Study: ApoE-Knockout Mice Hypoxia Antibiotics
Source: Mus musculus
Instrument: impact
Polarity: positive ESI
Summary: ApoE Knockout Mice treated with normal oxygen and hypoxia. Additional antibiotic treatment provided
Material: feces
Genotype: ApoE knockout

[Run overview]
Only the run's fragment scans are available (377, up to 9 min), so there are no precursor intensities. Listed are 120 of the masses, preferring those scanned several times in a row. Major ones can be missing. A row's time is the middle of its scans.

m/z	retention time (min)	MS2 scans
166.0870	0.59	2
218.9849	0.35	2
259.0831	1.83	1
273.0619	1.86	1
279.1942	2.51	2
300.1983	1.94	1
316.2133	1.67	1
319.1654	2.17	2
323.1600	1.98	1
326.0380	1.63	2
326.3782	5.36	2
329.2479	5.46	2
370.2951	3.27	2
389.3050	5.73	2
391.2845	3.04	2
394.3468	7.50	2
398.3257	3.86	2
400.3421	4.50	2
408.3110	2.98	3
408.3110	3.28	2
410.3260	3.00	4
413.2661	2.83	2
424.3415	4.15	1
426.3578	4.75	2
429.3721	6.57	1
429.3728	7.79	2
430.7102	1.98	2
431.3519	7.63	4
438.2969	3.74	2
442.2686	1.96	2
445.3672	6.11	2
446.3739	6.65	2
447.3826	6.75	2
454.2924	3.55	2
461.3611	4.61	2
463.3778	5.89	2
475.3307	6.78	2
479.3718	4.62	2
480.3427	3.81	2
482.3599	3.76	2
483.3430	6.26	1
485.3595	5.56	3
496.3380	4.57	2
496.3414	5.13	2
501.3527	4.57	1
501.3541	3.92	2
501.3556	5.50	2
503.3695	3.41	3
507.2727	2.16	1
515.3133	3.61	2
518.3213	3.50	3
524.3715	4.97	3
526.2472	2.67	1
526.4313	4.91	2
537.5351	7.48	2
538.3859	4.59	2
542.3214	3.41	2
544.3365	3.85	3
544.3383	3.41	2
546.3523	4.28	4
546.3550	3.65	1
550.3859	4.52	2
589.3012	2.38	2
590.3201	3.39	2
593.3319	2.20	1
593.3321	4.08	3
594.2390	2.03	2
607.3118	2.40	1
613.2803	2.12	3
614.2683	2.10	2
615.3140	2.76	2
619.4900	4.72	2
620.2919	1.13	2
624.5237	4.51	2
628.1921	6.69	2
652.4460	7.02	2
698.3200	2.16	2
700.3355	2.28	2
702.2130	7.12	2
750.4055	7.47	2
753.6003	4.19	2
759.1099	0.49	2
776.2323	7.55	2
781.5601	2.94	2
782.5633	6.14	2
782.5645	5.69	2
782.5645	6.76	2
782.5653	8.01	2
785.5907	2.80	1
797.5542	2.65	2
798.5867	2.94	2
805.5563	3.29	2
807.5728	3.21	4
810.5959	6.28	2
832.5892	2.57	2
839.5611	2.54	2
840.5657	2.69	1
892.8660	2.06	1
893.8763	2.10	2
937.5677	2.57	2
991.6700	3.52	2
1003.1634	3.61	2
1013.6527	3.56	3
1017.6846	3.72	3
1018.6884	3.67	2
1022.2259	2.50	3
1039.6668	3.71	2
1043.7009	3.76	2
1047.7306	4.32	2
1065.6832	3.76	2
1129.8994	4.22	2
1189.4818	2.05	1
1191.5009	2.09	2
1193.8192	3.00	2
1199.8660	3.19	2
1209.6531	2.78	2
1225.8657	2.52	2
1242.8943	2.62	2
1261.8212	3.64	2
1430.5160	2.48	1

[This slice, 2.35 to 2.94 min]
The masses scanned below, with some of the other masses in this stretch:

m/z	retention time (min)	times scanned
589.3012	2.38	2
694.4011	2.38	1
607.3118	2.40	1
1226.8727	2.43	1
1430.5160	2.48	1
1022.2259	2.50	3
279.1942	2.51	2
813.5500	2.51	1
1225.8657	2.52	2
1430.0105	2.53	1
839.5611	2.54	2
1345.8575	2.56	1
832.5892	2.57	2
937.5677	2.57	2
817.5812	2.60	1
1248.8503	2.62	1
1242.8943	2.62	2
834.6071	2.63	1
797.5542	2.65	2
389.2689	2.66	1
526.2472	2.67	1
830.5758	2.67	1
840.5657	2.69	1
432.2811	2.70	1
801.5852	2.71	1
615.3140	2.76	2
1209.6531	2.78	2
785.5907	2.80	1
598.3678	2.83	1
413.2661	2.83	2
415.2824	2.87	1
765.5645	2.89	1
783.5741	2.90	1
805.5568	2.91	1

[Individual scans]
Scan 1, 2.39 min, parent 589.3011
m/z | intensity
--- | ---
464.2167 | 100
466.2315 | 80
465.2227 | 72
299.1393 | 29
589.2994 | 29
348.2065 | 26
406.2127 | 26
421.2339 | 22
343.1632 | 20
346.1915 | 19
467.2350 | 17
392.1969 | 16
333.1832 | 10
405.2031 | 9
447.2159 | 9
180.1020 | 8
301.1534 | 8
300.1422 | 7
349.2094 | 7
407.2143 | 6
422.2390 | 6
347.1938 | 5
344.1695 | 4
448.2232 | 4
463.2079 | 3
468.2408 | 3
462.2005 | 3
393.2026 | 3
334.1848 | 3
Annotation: Likely formula C33H40N4O6 ([M+H]+, ion C33H41N4O6+). Likely class: Tetrapyrroles and derivatives.
Annotated peaks: 180.1020 C10H14NO2+; 299.1393 C17H19N2O3+; 333.1832 C18H25N2O4+; 343.1632 C14H23N4O6+; 346.1915 C22H24N3O+; 348.2065 C22H26N3O+; 392.1969 C23H26N3O3+; 405.2031 C21H29N2O6+; 406.2127 C24H28N3O3+; 421.2339 C22H33N2O6+; 447.2159 C28H31O5+; 464.2167 C26H30N3O5+; 466.2315 C26H32N3O5+; 589.2994 C33H41N4O6+ (precursor)
Ranked candidates for C33H40N4O6 [M+H]+: CC=C1C(=CC2=NC(=Cc3[nH]c(CC4NC(=O)C(CC)=C4C)c(C)c3CCC(=O)O)C(CCC(=O)O)=C2C)NC(=O)C1C (in silico) 0.13; something else 0.87

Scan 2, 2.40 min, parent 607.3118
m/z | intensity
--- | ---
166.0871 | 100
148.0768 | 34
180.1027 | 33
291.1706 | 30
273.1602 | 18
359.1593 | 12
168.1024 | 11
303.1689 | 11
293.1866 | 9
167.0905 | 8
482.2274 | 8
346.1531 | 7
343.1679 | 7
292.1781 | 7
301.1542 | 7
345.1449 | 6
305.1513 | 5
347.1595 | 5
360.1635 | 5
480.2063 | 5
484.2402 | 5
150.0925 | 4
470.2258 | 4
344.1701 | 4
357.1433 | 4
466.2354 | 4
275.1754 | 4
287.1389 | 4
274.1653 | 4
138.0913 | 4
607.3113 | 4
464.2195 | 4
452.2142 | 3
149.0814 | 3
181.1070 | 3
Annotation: Best ion formula, uncertain: C33H43N4O7+.
Annotated peaks: 148.0768 C9H10NO+; 150.0925 C9H12NO+; 166.0871 C9H12NO2+; 168.1024 C9H14NO2+; 180.1027 C10H14NO2+; 273.1602 C16H21N2O2+; 275.1754 C16H23N2O2+; 291.1706 C16H23N2O3+; 293.1866 C16H25N2O3+; 301.1542 C17H21N2O3+; 305.1513 C16H21N2O4+; 344.1701 C16H26NO7+; 345.1449 C18H21N2O5+; 482.2274 C26H32N3O6+; 607.3113 C33H43N4O7+ (precursor)

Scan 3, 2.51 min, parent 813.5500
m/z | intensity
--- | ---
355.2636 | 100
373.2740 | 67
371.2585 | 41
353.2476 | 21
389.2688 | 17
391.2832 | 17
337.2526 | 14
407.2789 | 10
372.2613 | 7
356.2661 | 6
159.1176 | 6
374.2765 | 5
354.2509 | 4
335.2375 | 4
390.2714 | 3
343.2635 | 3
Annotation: Best ion formula, uncertain: C48H77O10+. A better scan would help confirm this.
Annotated peaks: 159.1176 C12H15+; 337.2526 C24H33O+; 353.2476 C24H33O2+; 355.2636 C24H35O2+; 371.2585 C24H35O3+; 373.2740 C24H37O3+; 389.2688 C24H37O4+; 391.2832 C24H39O4+; 407.2789 C24H39O5+
Ranked candidates for C24H38O5 [2M+H]+: CC(CCC(=O)O)C1CCC2C3C(O)C(=O)C4CC(O)CCC4(C)C3CCC12C 0.10; something else 0.90

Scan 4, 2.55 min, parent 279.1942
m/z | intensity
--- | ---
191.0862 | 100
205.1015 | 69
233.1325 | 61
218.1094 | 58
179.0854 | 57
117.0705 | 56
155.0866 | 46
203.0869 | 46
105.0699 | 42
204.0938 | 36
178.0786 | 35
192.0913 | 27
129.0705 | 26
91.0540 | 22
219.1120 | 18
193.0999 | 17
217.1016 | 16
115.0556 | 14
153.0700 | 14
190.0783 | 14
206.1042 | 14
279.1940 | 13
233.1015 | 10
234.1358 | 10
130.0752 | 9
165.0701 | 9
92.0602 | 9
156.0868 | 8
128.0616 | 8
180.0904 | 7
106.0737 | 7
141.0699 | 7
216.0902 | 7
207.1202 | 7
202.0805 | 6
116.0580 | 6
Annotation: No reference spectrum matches. No confident formula. Small ions: 117.0705 C9H9+, 105.0699 C8H9+, 91.0540 C7H7+. Possible markers: 91.0540 (benzyl or tropylium).

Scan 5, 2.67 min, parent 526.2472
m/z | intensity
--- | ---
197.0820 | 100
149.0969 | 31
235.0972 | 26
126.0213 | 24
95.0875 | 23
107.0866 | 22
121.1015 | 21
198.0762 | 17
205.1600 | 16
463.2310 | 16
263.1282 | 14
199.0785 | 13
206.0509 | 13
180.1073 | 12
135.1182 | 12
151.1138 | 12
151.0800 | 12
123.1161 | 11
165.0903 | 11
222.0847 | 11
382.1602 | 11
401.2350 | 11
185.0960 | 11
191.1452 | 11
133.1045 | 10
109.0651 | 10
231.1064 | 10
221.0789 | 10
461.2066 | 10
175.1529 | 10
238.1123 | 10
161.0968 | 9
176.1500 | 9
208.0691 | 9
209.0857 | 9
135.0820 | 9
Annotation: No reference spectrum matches. No confident formula. Small ions: 135.1182 C10H15+, 121.1015 C9H13+, 107.0866 C8H11+.

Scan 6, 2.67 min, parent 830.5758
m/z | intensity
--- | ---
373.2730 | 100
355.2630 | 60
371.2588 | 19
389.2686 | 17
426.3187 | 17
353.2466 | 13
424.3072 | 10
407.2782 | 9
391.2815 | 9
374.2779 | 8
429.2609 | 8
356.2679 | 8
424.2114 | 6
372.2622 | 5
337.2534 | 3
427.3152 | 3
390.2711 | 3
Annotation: [2M+NH4]+ of C24H38O5; a weak lead is CC(CCC(=O)O)C1CCC2C3C(=O)C(O)C4CC(O)CCC4(C)C3CCC12C or something close to it. This ion alone may not settle the call.
Annotated peaks: 353.2466 C24H33O2+; 355.2630 C24H35O2+; 371.2588 C24H35O3+; 373.2730 C24H37O3+; 389.2686 C24H37O4+; 407.2782 C24H39O5+; 424.2114 C25H30NO5+; 424.3072 C24H42NO5+; 426.3187 C31H40N+; 429.2609 C33H33+

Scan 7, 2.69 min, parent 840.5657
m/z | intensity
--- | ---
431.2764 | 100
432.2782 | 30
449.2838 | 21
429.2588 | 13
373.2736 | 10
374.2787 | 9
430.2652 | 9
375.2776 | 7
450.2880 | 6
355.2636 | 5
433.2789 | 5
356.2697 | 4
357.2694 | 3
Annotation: Best ion formula, uncertain: C48H80NaO10+. The selected precursor is its M+1 isotope peak.

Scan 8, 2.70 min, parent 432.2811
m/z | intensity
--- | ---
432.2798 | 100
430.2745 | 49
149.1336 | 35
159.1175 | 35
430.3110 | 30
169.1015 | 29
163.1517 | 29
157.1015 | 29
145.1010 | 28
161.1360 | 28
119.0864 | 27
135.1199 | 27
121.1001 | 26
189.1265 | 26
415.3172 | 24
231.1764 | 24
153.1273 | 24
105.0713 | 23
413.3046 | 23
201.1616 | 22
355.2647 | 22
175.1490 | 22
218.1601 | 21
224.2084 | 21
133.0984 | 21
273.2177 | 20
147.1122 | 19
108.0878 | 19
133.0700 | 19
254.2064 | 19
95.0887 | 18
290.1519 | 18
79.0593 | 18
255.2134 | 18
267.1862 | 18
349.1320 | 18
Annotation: Best ion formula, uncertain: C18H42NO10+. The call may need more than this one scan.

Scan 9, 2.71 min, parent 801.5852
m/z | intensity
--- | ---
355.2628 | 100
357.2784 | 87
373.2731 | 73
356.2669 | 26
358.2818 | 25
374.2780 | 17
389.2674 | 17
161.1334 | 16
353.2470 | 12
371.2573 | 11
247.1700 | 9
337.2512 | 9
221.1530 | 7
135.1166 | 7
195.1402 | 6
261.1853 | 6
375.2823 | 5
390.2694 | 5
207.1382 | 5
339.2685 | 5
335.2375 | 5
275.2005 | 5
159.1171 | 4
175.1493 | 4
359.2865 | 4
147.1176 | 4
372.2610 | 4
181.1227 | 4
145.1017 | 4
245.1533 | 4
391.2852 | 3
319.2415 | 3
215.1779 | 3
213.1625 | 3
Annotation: Best ion formula, uncertain: C48H81O9+. A better scan would help confirm this.
Annotated peaks: 135.1166 C10H15+; 147.1176 C11H15+; 159.1171 C12H15+; 161.1334 C12H17+; 175.1493 C13H19+; 207.1382 C13H19O2+; 221.1530 C14H21O2+; 247.1700 C16H23O2+; 261.1853 C17H25O2+; 275.2005 C18H27O2+; 335.2375 C24H31O+; 337.2512 C24H33O+; 339.2685 C24H35O+; 353.2470 C24H33O2+; 355.2628 C24H35O2+; 357.2784 C24H37O2+; 371.2573 C24H35O3+; 373.2731 C24H37O3+; 389.2674 C24H37O4+

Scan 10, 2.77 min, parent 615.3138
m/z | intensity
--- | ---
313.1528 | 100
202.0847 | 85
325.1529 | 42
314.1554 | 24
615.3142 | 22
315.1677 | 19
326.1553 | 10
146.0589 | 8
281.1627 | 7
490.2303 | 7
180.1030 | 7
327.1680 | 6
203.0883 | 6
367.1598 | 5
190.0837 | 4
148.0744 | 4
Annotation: [M+Na]+ of C33H44N4O6; best candidate, uncertain: Urobilinogen, CCC1=C(C)C(Cc2[nH]c(Cc3[nH]c(CC4NC(=O)C(C)=C4CC)c(C)c3CCC(=O)O)c(CCC(=O)O)c2C)NC1=O. Likely class: Tetrapyrroles and derivatives.
Annotated peaks: 180.1030 C10H14NO2+; 202.0847 C10H13NNaO2+; 490.2303 C26H33N3NaO5+; 615.3142 C33H44N4NaO6+ (precursor)
Ranked candidates for C33H44N4O6 [M+Na]+: Urobilinogen, CCC1=C(C)C(Cc2[nH]c(Cc3[nH]c(CC4NC(=O)C(C)=C4CC)c(C)c3CCC(=O)O)c(CCC(=O)O)c2C)NC1=O 0.57; CCC1=C(C)C(Cc2[nH]c(Cc3[nH]c(CC4NC(=O)C(CC)=C4C)c(C)c3CCC(=O)O)c(CCC(=O)O)c2C)NC1=O 0.16; something else 0.27

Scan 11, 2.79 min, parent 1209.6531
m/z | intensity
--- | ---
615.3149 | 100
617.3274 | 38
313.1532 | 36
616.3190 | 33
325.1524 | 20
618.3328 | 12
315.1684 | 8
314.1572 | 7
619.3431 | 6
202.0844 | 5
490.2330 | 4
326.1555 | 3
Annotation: Best ion formula, uncertain: C66H88N8NaO12+. The selected precursor is its M+2 isotope peak.

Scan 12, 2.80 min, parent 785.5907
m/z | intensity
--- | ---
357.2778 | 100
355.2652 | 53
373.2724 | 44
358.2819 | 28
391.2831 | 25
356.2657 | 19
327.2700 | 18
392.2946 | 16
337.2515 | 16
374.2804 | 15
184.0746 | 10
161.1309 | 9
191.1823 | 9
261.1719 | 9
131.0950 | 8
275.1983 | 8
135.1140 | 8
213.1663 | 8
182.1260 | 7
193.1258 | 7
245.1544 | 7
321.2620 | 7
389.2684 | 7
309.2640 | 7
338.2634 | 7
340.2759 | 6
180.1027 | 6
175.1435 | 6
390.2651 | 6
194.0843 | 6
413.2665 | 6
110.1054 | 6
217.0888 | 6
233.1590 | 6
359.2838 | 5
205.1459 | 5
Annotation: Best ion formula, uncertain: C48H81O8+. Likely class: Steroids and steroid derivatives.
Annotated peaks: 245.1544 C16H21O2+; 261.1719 C13H25O5+; 321.2620 C17H37O5+; 327.2700 C23H35O+; 337.2515 C24H33O+; 355.2652 C24H35O2+; 357.2778 C24H37O2+; 373.2724 C24H37O3+; 374.2804 C24H38O3+•; 389.2684 C24H37O4+; 391.2831 C24H39O4+; 392.2946 C24H40O4+•

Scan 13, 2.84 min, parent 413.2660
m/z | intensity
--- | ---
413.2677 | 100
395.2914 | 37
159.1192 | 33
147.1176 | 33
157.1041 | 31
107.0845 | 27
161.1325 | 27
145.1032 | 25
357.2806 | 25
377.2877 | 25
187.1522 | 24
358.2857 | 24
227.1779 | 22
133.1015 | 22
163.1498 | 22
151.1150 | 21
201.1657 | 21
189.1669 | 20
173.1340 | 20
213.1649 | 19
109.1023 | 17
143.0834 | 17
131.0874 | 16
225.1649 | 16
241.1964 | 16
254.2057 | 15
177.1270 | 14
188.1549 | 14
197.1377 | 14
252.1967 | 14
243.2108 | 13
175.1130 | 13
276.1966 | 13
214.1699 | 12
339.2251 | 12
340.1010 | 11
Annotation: Best ion formula, uncertain: C24H38NaO4+.

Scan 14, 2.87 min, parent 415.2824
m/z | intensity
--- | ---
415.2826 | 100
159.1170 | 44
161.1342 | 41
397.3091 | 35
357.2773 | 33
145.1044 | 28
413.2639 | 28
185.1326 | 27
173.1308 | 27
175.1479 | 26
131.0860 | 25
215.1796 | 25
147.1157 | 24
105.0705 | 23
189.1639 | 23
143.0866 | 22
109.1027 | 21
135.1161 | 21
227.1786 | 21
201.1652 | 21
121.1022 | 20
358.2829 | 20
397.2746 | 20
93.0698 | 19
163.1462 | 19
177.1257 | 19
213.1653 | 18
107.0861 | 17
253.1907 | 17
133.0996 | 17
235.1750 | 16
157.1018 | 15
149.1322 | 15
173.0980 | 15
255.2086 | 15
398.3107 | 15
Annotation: The ion is C24H40NaO4+. A better scan would help confirm this.
Annotated peaks: 93.0698 C7H9+; 105.0705 C8H9+; 107.0861 C8H11+; 121.1022 C9H13+; 131.0860 C10H11+; 135.1161 C10H15+; 143.0866 C11H11+; 149.1322 C11H17+; 157.1018 C12H13+; 159.1170 C12H15+; 175.1479 C13H19+; 177.1257 C10H18NaO+; 185.1326 C14H17+; 189.1639 C14H21+; 201.1652 C15H21+; 213.1653 C16H21+; 215.1796 C16H23+; 397.2746 C24H38NaO3+ loss of H2O; 415.2826 C24H40NaO4+ (precursor)
Ranked candidates for C24H40O4 [M+Na]+: Deoxycholic acid, CC(CCC(=O)O)C1CCC2C3CCC4CC(O)CCC4(C)C3CC(O)C12C 0.07; CC(CCC(=O)O)C1CCC2C1C(C)CC1C2C(O)CC2CC(O)CCC21C 0.04; ChenoDeoxyCholic acid, CC(CCC(=O)O)C1CCC2C3C(O)CC4CC(O)CCC4(C)C3CCC12C 0.04; CCCC(C(=O)O)C1CCC2C3C(O)CC4CC(O)CCC4(C)C3CCC12C 0.03; something else 0.82

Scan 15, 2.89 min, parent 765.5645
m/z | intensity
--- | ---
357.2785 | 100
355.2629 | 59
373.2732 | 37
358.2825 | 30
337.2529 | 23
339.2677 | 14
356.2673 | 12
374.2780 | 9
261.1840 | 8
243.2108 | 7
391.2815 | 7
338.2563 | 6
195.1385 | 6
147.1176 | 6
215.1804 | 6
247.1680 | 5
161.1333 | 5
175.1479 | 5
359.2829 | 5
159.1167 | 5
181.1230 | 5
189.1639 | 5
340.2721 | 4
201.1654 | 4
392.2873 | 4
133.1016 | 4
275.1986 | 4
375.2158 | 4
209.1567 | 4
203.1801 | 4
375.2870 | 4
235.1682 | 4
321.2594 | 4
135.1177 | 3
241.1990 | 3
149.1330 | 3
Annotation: Best ion formula, uncertain: C48H77O7+.
Annotated peaks: 133.1016 C10H13+; 147.1176 C11H15+; 159.1167 C12H15+; 161.1333 C12H17+; 175.1479 C13H19+; 181.1230 C11H17O2+; 189.1639 C14H21+; 195.1385 C12H19O2+; 201.1654 C15H21+; 215.1804 C16H23+; 243.2108 C18H27+; 261.1840 C17H25O2+; 337.2529 C24H33O+; 339.2677 C24H35O+; 355.2629 C24H35O2+; 357.2785 C24H37O2+; 373.2732 C24H37O3+

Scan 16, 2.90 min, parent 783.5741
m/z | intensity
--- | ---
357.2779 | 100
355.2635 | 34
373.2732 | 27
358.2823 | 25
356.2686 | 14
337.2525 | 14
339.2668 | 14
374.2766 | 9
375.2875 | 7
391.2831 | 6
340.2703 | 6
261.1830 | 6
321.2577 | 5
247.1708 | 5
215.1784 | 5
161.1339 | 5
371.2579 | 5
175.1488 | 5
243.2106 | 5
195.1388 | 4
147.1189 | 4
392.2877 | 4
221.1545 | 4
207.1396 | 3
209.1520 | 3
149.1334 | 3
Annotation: [M+H]+ of C48H78O8; a weak lead is CC(CCC(=O)O)C1CCC2C3C(O)CC4CC(OC(=O)CCC(C)C5CCC6C7C(O)CC8CC(O)CCC8(C)C7CC(O)C56C)CCC4(C)C3CCC12C or something close to it.
Annotated peaks: 161.1339 C12H17+; 175.1488 C13H19+; 195.1388 C12H19O2+; 215.1784 C16H23+; 243.2106 C18H27+; 247.1708 C16H23O2+; 321.2577 C24H33+; 337.2525 C24H33O+; 339.2668 C24H35O+; 355.2635 C24H35O2+; 357.2779 C24H37O2+; 371.2579 C24H35O3+; 373.2732 C24H37O3+; 391.2831 C24H39O4+
Ranked candidates for C48H78O8 [M+H]+: CC(CCC(=O)O)C1CCC2C3C(O)CC4CC(OC(=O)CCC(C)C5CCC6C7C(O)CC8CC(O)CCC8(C)C7CC(O)C56C)CCC4(C)C3CCC12C 0.38; CC(CCC(=O)OC1CCC2(C)C(C1)CC(O)C1C2CC(O)C2(C)C(C(C)CCC(=O)O)CCC12)C1CCC2C3CCC4CC(O)CCC4(C)C3CC(O)C12C 0.10; CC(CCC(=O)OC1CCC2(C)C(C1)CC(O)C1C2CC(O)C2(C)C(C(C)CCC(=O)O)CCC12)C1CCC2C3C(O)CC4CC(O)CCC4(C)C3CCC12C 0.07; something else 0.45

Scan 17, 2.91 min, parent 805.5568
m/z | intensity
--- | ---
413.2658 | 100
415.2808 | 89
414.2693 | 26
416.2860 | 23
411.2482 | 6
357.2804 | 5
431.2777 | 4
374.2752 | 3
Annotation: Appears at about the same time as scan 16, and the two masses fit one molecule, C48H78O8, as [M+H]+ there and [M+Na]+ here. [M+Na]+ of C48H78O8; a weak lead is CC(CCC(=O)O)C1CCC2C3C(O)CC4CC(OC(=O)CCC(C)C5CCC6C7C(O)CC8CC(O)CCC8(C)C7CC(O)C56C)CCC4(C)C3CCC12C or something close to it. This ion alone may not settle the call.
Annotated peaks: 357.2804 C24H37O2+; 413.2658 C24H38NaO4+; 415.2808 C24H40NaO4+

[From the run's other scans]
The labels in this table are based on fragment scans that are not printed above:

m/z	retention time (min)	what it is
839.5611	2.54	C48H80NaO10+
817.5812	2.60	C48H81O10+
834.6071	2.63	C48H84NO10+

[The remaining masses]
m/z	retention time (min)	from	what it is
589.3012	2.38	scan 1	probably C33H40N4O6 [M+H]+
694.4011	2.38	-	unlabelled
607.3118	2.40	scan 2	tentatively C33H43N4O7+
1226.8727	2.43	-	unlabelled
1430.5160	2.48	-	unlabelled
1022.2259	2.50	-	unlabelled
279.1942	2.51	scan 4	unlabelled
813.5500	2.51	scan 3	tentatively C48H77O10+
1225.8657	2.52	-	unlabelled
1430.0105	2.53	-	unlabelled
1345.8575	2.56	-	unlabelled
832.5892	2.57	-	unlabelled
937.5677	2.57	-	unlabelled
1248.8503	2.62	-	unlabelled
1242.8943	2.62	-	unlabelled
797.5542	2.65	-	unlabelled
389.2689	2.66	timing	probably [M+H-H2O]+ of the molecule that gives 830.5758 (C24H38O5)
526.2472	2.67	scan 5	unlabelled
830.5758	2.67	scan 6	tentatively CC(CCC(=O)O)C1CCC2C3C(=O)C(O)C4CC(O)CCC4(C)C3CCC12C or an isomer, C24H38O5 [2M+NH4]+
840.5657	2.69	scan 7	perhaps an isotope peak of C48H80NaO10+
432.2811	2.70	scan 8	tentatively C18H42NO10+
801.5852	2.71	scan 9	tentatively C48H81O9+
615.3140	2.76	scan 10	tentatively Urobilinogen, C33H44N4O6 [M+Na]+
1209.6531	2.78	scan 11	perhaps an isotope peak of C66H88N8NaO12+
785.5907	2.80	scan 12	tentatively C48H81O8+
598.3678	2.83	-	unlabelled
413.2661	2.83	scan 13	tentatively C24H38NaO4+
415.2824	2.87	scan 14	probably C24H40NaO4+
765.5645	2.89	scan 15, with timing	probably [M+H-H2O]+ of the molecule that gives 783.5741 (C48H78O8)
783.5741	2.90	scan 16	tentatively CC(CCC(=O)O)C1CCC2C3C(O)CC4CC(OC(=O)CCC(C)C5CCC6C7C(O)CC8CC(O)CCC8(C)C7CC(O)C56C)CCC4(C)C3CCC12C or an isomer, C48H78O8 [M+H]+
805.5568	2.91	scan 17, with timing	probably [M+Na]+ of the molecule that gives 783.5741 (C48H78O8)

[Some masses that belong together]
- At 2.67 min, 2 masses probably come from one molecule, tentatively CC(CCC(=O)O)C1CCC2C3C(=O)C(O)C4CC(O)CCC4(C)C3CCC12C or an isomer (C24H38O5): 830.5758 [2M+NH4]+ and 389.2689 [M+H-H2O]+.
- At 2.90 min, 3 masses probably come from one molecule, tentatively CC(CCC(=O)O)C1CCC2C3C(O)CC4CC(OC(=O)CCC(C)C5CCC6C7C(O)CC8CC(O)CCC8(C)C7CC(O)C56C)CCC4(C)C3CCC12C or an isomer (C48H78O8): 783.5741 [M+H]+, 805.5568 [M+Na]+ and 765.5645 [M+H-H2O]+.